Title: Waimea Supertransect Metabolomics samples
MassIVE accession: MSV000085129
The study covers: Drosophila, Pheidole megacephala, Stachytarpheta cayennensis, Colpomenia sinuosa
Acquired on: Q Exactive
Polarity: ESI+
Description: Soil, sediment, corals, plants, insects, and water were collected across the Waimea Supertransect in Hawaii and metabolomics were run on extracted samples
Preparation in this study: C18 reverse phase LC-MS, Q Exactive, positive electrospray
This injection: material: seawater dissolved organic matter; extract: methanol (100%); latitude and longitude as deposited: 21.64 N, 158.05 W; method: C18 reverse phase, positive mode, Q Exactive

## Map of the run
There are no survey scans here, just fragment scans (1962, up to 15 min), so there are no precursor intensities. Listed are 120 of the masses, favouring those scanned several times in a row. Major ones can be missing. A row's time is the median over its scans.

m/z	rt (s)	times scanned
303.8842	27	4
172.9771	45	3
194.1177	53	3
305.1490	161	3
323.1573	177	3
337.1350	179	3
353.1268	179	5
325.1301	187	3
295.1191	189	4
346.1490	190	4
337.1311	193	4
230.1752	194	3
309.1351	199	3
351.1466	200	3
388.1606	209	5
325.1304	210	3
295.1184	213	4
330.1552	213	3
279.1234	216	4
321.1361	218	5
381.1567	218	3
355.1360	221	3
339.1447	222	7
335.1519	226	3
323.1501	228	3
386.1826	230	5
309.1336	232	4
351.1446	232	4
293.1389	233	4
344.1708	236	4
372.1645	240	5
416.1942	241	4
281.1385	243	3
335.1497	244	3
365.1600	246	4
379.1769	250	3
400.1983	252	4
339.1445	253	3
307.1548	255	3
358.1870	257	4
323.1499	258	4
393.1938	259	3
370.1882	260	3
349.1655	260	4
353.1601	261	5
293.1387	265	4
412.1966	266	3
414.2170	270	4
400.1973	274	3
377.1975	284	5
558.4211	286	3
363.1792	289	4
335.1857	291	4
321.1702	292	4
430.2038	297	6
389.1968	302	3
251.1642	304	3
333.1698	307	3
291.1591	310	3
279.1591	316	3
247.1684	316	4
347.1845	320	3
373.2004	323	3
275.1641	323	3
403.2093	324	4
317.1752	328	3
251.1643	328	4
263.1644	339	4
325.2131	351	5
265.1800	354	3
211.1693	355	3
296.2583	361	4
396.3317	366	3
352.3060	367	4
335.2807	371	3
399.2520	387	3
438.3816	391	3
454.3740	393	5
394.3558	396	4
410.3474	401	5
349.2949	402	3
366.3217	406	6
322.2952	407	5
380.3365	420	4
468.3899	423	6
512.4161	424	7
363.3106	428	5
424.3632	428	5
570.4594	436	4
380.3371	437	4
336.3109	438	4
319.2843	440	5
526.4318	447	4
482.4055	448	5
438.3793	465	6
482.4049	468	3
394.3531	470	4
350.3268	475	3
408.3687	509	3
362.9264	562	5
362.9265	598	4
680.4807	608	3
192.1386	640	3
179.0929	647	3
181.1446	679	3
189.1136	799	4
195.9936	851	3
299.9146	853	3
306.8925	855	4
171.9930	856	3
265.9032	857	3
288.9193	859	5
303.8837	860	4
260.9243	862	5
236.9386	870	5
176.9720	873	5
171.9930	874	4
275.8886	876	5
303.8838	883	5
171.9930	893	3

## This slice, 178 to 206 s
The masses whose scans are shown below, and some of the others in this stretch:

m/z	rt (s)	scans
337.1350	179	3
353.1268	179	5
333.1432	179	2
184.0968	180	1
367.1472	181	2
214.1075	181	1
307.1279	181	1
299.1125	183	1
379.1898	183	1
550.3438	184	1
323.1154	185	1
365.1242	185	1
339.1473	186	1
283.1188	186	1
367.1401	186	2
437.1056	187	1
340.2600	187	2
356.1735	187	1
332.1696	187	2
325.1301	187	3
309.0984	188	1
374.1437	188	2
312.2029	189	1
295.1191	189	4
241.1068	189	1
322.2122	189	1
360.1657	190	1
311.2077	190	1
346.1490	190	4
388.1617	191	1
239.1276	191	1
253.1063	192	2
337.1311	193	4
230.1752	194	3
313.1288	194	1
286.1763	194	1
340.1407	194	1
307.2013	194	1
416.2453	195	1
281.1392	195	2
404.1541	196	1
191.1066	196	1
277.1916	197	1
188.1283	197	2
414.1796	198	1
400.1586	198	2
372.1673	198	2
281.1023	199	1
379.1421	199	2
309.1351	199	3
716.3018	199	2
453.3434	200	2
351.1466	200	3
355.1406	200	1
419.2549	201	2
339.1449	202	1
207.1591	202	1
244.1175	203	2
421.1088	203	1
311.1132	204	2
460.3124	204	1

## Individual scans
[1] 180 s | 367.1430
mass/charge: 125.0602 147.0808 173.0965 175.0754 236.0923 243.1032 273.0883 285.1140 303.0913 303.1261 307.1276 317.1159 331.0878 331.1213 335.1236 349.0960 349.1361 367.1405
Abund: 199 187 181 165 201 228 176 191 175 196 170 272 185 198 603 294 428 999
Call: By mass alone: 125.0602 C7H9O2+.

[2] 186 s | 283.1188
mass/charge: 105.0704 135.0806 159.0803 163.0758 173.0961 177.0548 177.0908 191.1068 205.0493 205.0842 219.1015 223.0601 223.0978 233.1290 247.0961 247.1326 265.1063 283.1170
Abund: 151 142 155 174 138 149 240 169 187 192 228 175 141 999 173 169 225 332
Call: Composition C14H19O6+; not identified further.
Assigned peaks:
283.1170 precursor
223.0978 C12H15O4+ (C2H4O2 lost)
223.0601 C11H11O5+ (C3H8O lost)
219.1015 C13H15O3+ (CH2O2 + H2O lost)
191.1068 C12H15O2+ (C2H4O4 lost)
177.0908 C11H13O2+
177.0548 C10H9O3+
173.0961 C12H13O+
163.0758 C10H11O2+
159.0803 C11H11O+
135.0806 C9H11O+
105.0704 C8H9+

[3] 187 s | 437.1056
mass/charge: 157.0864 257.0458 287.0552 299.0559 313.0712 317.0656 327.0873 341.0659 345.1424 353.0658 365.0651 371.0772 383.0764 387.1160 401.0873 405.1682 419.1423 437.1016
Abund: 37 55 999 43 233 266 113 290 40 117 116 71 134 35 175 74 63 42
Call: C20H21O11+; most likely C20H20O11 as [M+H]+. No structure assigned. Class: Benzopyrans.
Assigned peaks:
401.0873 C20H17O9+ (2 H2O lost)
383.0764 C20H15O8+ (3 H2O lost)
371.0772 C19H15O8+
353.0658 C19H13O7+
341.0659 C18H13O7+
327.0873 C18H15O6+
317.0656 C16H13O7+
313.0712 C17H13O6+
299.0559 C16H11O6+
287.0552 C15H11O6+
257.0458 C14H9O5+
Possible structures for C20H20O11 [M+H]+ (probability):
Irisxanthone, COc1c(O)ccc2c(=O)c3c(O)c(C4OC(CO)C(O)C(O)C4O)c(O)cc3oc12: 0.20
7-O-Methylmangiferin, COc1cc2c(=O)c3c(O)c(C4OC(CO)C(O)C(O)C4O)c(O)cc3oc2cc1O: 0.09
Homomangiferin, COc1cc2oc3cc(O)c(O)cc3c(=O)c2c(O)c1C1OC(CO)C(O)C(O)C1O: 0.04
none of these: 0.67

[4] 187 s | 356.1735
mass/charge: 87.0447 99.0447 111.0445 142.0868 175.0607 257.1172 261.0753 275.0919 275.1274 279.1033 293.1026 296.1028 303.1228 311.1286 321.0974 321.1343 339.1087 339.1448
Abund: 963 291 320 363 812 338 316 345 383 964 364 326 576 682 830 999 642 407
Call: Reads as calcium adduct ion (CaC13H32O8+). A better scan would help confirm this.

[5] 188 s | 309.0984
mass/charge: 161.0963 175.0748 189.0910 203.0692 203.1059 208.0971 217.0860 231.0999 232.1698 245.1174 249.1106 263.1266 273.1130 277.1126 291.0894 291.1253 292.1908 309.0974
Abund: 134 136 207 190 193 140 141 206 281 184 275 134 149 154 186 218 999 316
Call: Ion formula probably C15H17O7+. A better scan would help confirm this.

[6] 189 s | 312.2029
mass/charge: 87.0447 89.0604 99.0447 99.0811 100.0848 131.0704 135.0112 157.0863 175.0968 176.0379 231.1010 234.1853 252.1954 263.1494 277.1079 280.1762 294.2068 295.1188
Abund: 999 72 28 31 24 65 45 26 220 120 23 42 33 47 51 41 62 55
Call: Ion formula probably C13H30NO7+. A better scan would help confirm this.
Assigned peaks:
280.1762 C12H26NO6+ (CH4O lost)
263.1494 C12H23O6+
131.0704 C6H11O3+
89.0604 C4H9O2+
87.0447 C4H7O2+
Possible structures for C13H26O7 [M+NH4]+ (probability):
COCCOCCOCCOCCOCCC(=O)OC: 0.21
OCCOCCOCCOCCOCCOCC1CO1: 0.03
COCCOCCOCCOCCOCCOCC=O: 0.03
none of these: 0.73

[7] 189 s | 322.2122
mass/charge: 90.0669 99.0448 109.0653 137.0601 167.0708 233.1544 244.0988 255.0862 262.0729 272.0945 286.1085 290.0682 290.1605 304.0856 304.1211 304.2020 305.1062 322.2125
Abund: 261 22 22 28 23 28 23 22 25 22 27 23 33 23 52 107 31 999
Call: Ion formula probably C17H28N3O3+.
Assigned peaks:
322.2125 precursor
304.2020 C17H26N3O2+ (H2O lost)
233.1544 C15H21O2+ (C2H7N3O lost)
167.0708 C9H11O3+
137.0601 C8H9O2+
109.0653 C7H9O+
99.0448 C5H7O2+

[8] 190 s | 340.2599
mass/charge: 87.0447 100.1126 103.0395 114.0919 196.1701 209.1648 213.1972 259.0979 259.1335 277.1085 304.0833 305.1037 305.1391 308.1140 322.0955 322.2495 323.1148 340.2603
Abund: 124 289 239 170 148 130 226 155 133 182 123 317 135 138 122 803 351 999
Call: Composition C18H34N3O3+; not identified further. A better scan would help confirm this.

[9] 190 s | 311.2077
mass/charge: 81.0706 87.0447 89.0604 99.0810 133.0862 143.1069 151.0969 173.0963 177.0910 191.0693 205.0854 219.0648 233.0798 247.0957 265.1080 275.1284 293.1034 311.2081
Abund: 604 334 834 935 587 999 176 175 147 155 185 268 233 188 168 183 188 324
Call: Ion formula probably C14H31O7+. A better scan would help confirm this.
Assigned peaks:
311.2081 precursor
151.0969 C6H15O4+
143.1069 C8H15O2+
133.0862 C6H13O3+
99.0810 C6H11O+
89.0604 C4H9O2+
87.0447 C4H7O2+
81.0706 C6H9+

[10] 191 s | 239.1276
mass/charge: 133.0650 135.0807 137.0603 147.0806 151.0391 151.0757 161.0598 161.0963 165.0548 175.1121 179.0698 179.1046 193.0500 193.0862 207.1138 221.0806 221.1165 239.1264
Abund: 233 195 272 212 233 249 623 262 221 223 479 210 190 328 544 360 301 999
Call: Precursor loses C2H6O to 193.0862, CH2O2 + H2O to 175.1121.

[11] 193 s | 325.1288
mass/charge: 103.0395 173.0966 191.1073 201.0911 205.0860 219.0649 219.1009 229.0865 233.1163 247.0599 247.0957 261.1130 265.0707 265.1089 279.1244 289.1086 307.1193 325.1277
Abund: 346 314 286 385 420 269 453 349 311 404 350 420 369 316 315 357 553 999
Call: C16H21O7+; most likely C16H20O7 as [M+H]+. No structure assigned.
Assigned peaks:
325.1277 precursor
307.1193 C16H19O6+ (H2O lost)
289.1086 C16H17O5+ (2 H2O lost)
279.1244 C15H19O5+ (CH2O2 lost)
265.1089 C14H17O5+ (C2H4O2 lost)
265.0707 C13H13O6+ (C3H8O lost)
261.1130 C15H17O4+ (CH2O2 + H2O lost)
247.0599 C13H11O5+
229.0865 C14H13O3+
205.0860 C12H13O3+
201.0911 C13H13O2+
191.1073 C12H15O2+
173.0966 C12H13O+
103.0395 C4H7O3+

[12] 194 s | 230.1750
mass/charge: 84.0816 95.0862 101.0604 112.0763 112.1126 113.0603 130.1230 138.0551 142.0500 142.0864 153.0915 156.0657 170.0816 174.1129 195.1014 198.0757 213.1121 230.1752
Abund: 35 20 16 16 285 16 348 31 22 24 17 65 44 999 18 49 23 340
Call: Likely Icaridin, CCC(C)OC(=O)N1CCCCC1CCO (C12H23NO3, [M+H]+). Class: Piperidines.
Assigned peaks:
230.1752 precursor
174.1129 C8H16NO3+ (piece *OC(=O)N1CCCCC1CCO)
130.1230 C7H16NO+ (piece *N1CCCCC1CCO)
112.1126 C7H14N+
Possible structures for C12H23NO3 [M+H]+ (probability):
Icaridin, CCC(C)OC(=O)N1CCCCC1CCO: 0.80
none of these: 0.20

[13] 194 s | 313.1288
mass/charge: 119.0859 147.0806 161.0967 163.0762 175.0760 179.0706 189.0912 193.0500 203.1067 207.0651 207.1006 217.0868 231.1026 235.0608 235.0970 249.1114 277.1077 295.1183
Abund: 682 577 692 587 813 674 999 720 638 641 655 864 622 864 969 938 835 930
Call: Reads as calcium adduct ion (CaC12H26O5Na+).

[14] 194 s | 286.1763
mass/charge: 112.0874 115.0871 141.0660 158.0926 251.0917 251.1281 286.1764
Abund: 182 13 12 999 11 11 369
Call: Formula candidates: C13H24N3O4+ 0.75. Top candidate: [M+H]+ of C13H23N3O4. If C13H24N3O4+: assigned product ions: 158.0926 C6H12N3O2+, 112.0874 C5H10N3+.

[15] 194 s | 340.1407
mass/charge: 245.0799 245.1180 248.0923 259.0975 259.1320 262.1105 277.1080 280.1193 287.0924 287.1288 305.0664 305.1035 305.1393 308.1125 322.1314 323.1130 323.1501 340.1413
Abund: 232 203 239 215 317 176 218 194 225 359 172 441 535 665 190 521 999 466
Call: Precursor loses H2O to 322.1314, H2O + NH3 to 305.1035, C2H4O2 to 280.1193.

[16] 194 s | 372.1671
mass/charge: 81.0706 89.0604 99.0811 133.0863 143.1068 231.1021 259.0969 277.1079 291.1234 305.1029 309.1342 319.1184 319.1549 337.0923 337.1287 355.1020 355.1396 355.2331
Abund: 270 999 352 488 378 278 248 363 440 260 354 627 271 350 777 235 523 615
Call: C17H26NO8+; most likely C17H22O8 as [M+NH4]+. No structure assigned. A better scan would help confirm this.
Assigned peaks:
355.1396 C17H23O8+ (NH3 lost)
337.1287 C17H21O7+ (H2O + NH3 lost)
319.1184 C17H19O6+ (2 H2O + NH3 lost)
309.1342 C16H21O6+ (CH5NO2 lost)
305.1029 C16H17O6+
291.1234 C16H19O5+
277.1079 C15H17O5+
259.0969 C15H15O4+
231.1021 C14H15O3+
143.1068 C8H15O2+
133.0863 C6H13O3+
99.0811 C6H11O+
89.0604 C4H9O2+
81.0706 C6H9+

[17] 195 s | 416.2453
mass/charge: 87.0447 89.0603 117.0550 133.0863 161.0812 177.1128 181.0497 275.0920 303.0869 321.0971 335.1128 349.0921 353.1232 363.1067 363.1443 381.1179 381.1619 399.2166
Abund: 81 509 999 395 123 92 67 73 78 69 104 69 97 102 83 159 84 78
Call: Formula candidates: C24H34NO5+ 0.20; C21H38NO5S+ 0.10. By mass alone: 117.0550 C5H9O3+, 89.0603 C4H9O2+, 87.0447 C4H7O2+. Often a marker: 89.0603 (polyethylene glycol unit); isomers are possible.

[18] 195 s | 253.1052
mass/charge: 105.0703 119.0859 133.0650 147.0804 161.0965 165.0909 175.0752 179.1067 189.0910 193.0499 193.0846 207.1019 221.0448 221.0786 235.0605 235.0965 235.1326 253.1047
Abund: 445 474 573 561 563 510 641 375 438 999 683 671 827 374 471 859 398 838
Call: Composition C11H18NaO5+; not identified further. This ion alone may not settle the call.
Assigned peaks:
253.1047 precursor
221.0786 C10H14NaO4+ (CH4O lost)
193.0846 C9H14NaO3+ (C2H4O2 lost)
179.1067 C11H15O2+
175.0752 C11H11O2+
165.0909 C10H13O2+
161.0965 C11H13O+
147.0804 C10H11O+
133.0650 C9H9O+
119.0859 C9H11+
105.0703 C8H9+

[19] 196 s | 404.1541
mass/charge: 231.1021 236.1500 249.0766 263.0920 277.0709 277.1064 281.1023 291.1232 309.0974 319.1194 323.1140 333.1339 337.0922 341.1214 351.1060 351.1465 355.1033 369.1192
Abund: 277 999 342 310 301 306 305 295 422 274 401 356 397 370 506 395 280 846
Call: Ion formula probably C17H26NO10+. A better scan would help confirm this.
Assigned peaks:
369.1192 C17H21O9+ (H2O + NH3 lost)
355.1033 C16H19O9+
337.0922 C16H17O8+
323.1140 C16H19O7+
309.0974 C15H17O7+
291.1232 C16H19O5+
281.1023 C14H17O6+
277.0709 C14H13O6+
263.0920 C14H15O5+
236.1500 C10H22NO5+
231.1021 C14H15O3+

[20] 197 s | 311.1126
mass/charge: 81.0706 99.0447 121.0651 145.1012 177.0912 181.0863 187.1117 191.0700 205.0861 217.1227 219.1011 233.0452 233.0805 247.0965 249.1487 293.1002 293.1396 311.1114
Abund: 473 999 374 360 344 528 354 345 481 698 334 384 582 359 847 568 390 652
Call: Precursor loses CH2O2 + H2O to 247.0965. By mass alone: 145.1012 C11H13+, 99.0447 C5H7O2+, 81.0706 C6H9+.

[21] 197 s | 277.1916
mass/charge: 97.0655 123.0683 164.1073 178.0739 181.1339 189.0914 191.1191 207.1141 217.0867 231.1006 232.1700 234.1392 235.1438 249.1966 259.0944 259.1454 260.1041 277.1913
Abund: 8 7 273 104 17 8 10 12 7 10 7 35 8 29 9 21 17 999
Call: Formula candidates: C16H25N2O2+ 0.34. Precursor loses CO to 249.1966.

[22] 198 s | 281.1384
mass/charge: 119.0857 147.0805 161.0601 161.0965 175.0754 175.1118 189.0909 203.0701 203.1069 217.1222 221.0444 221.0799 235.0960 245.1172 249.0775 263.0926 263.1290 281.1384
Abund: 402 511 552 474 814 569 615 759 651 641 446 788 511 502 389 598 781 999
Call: C15H21O5+; most likely C15H20O5 as [M+H]+. No structure assigned.
Assigned peaks:
281.1384 precursor
263.1290 C15H19O4+ (H2O lost)
245.1172 C15H17O3+ (2 H2O lost)
217.1222 C14H17O2+ (CH2O2 + H2O lost)
203.1069 C13H15O2+ (C2H6O3 lost)
203.0701 C12H11O3+
189.0909 C12H13O2+ (C3H8O3 lost)
175.1118 C12H15O+
175.0754 C11H11O2+
161.0965 C11H13O+
161.0601 C10H9O2+
147.0805 C10H11O+
119.0857 C9H11+

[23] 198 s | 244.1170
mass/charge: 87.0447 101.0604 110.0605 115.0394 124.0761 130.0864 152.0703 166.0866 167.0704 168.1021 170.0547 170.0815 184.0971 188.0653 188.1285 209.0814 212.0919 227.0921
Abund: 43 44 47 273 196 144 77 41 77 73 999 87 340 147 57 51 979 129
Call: Ion formula probably C11H18NO5+.
Assigned peaks:
227.0921 C11H15O5+ (NH3 lost)
212.0919 C10H14NO4+ (CH4O lost)
209.0814 C11H13O4+ (H2O + NH3 lost)
188.1285 C9H18NO3+ (C2O2 lost)
184.0971 C9H14NO3+ (C2H4O2 lost)
170.0815 C8H12NO3+ (C3H6O2 lost)
168.1021 C9H14NO2+ (C2H4O3 lost)
167.0704 C9H11O3+ (C2H7NO2 lost)
166.0866 C9H12NO2+ (C2H6O3 lost)
152.0703 C8H10NO2+ (C3H8O3 lost)
130.0864 C6H12NO2+
124.0761 C7H10NO+
115.0394 C5H7O3+
110.0605 C6H8NO+
101.0604 C5H9O2+
87.0447 C4H7O2+

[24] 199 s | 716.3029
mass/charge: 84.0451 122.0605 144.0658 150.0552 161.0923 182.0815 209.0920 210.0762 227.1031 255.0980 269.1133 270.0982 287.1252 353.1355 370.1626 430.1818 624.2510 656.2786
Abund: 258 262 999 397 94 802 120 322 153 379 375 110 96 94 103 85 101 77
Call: Ion formula probably C30H46N5O15+.
Assigned peaks:
656.2786 C28H42N5O13+ (C2H4O2 lost)
370.1626 C16H24N3O7+
287.1252 C12H19N2O6+
270.0982 C12H16NO6+
269.1133 C12H17N2O5+
255.0980 C11H15N2O5+
227.1031 C10H15N2O4+
210.0762 C10H12NO4+
209.0920 C10H13N2O3+
182.0815 C9H12NO3+
161.0923 C6H13N2O3+
150.0552 C8H8NO2+
144.0658 C6H10NO3+
122.0605 C7H8NO+
84.0451 C4H6NO+

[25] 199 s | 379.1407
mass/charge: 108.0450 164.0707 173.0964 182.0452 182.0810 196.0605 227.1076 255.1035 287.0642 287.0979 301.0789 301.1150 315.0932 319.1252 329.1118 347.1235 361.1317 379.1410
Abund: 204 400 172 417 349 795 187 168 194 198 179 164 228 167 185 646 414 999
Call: Ion formula probably C19H23O8+. A better scan would help confirm this. Some main peaks are unassigned, so the spectrum may be mixed.

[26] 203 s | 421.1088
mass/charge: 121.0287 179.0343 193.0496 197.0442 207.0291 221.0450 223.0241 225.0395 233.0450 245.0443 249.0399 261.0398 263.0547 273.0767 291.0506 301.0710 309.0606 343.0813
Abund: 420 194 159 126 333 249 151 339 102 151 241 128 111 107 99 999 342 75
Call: Formula candidates: C18H22NaO10+ 0.17.

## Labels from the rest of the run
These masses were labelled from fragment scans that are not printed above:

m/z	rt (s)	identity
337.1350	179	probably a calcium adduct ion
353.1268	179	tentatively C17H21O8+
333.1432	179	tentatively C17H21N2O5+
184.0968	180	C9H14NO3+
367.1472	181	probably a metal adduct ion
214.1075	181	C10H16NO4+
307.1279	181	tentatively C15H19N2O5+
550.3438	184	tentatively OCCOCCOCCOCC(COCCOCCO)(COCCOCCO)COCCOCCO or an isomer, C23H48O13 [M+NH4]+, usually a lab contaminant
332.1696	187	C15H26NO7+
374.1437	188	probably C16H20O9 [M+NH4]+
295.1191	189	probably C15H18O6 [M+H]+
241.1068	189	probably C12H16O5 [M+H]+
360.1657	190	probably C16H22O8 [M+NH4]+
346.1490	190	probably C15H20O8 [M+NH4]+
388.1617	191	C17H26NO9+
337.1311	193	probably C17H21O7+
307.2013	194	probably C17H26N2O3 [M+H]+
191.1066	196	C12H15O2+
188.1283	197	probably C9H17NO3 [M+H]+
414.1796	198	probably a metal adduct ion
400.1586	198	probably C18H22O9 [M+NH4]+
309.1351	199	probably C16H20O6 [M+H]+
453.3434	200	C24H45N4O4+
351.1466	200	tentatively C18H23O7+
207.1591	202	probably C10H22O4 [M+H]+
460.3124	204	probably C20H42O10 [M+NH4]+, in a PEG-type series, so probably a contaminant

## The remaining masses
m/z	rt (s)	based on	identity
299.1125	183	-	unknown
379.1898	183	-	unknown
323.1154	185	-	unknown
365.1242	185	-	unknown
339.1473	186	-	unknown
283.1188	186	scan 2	C14H19O6+
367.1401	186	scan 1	unknown
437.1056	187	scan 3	probably C20H20O11 [M+H]+
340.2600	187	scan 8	probably C18H34N3O3+
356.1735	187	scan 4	probably a calcium adduct ion
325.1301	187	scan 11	probably C16H20O7 [M+H]+
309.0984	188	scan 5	tentatively C15H17O7+
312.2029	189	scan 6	tentatively C13H30NO7+
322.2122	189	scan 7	tentatively C17H28N3O3+
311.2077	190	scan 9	tentatively C14H31O7+
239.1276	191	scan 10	unknown
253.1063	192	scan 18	probably C11H18NaO5+
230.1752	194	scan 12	likely Icaridin, C12H23NO3 [M+H]+
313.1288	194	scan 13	probably a calcium adduct ion
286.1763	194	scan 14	unknown
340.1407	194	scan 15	unknown
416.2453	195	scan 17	unknown
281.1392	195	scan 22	probably C15H20O5 [M+H]+
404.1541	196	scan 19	tentatively C17H26NO10+
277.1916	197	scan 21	unknown
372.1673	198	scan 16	probably C17H22O8 [M+NH4]+
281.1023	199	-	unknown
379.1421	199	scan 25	tentatively C19H23O8+ (the spectrum may be mixed)
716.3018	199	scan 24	tentatively C30H46N5O15+
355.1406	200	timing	probably [M+H]+ of the molecule that gives 372.1673 (C17H22O8)
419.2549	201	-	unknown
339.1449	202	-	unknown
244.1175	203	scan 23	tentatively C11H18NO5+
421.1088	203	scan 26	unknown
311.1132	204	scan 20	unknown

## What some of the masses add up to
- At 198 s, 2 masses probably come from one molecule, C17H22O8: 372.1673 [M+NH4]+ and 355.1406 [M+H]+.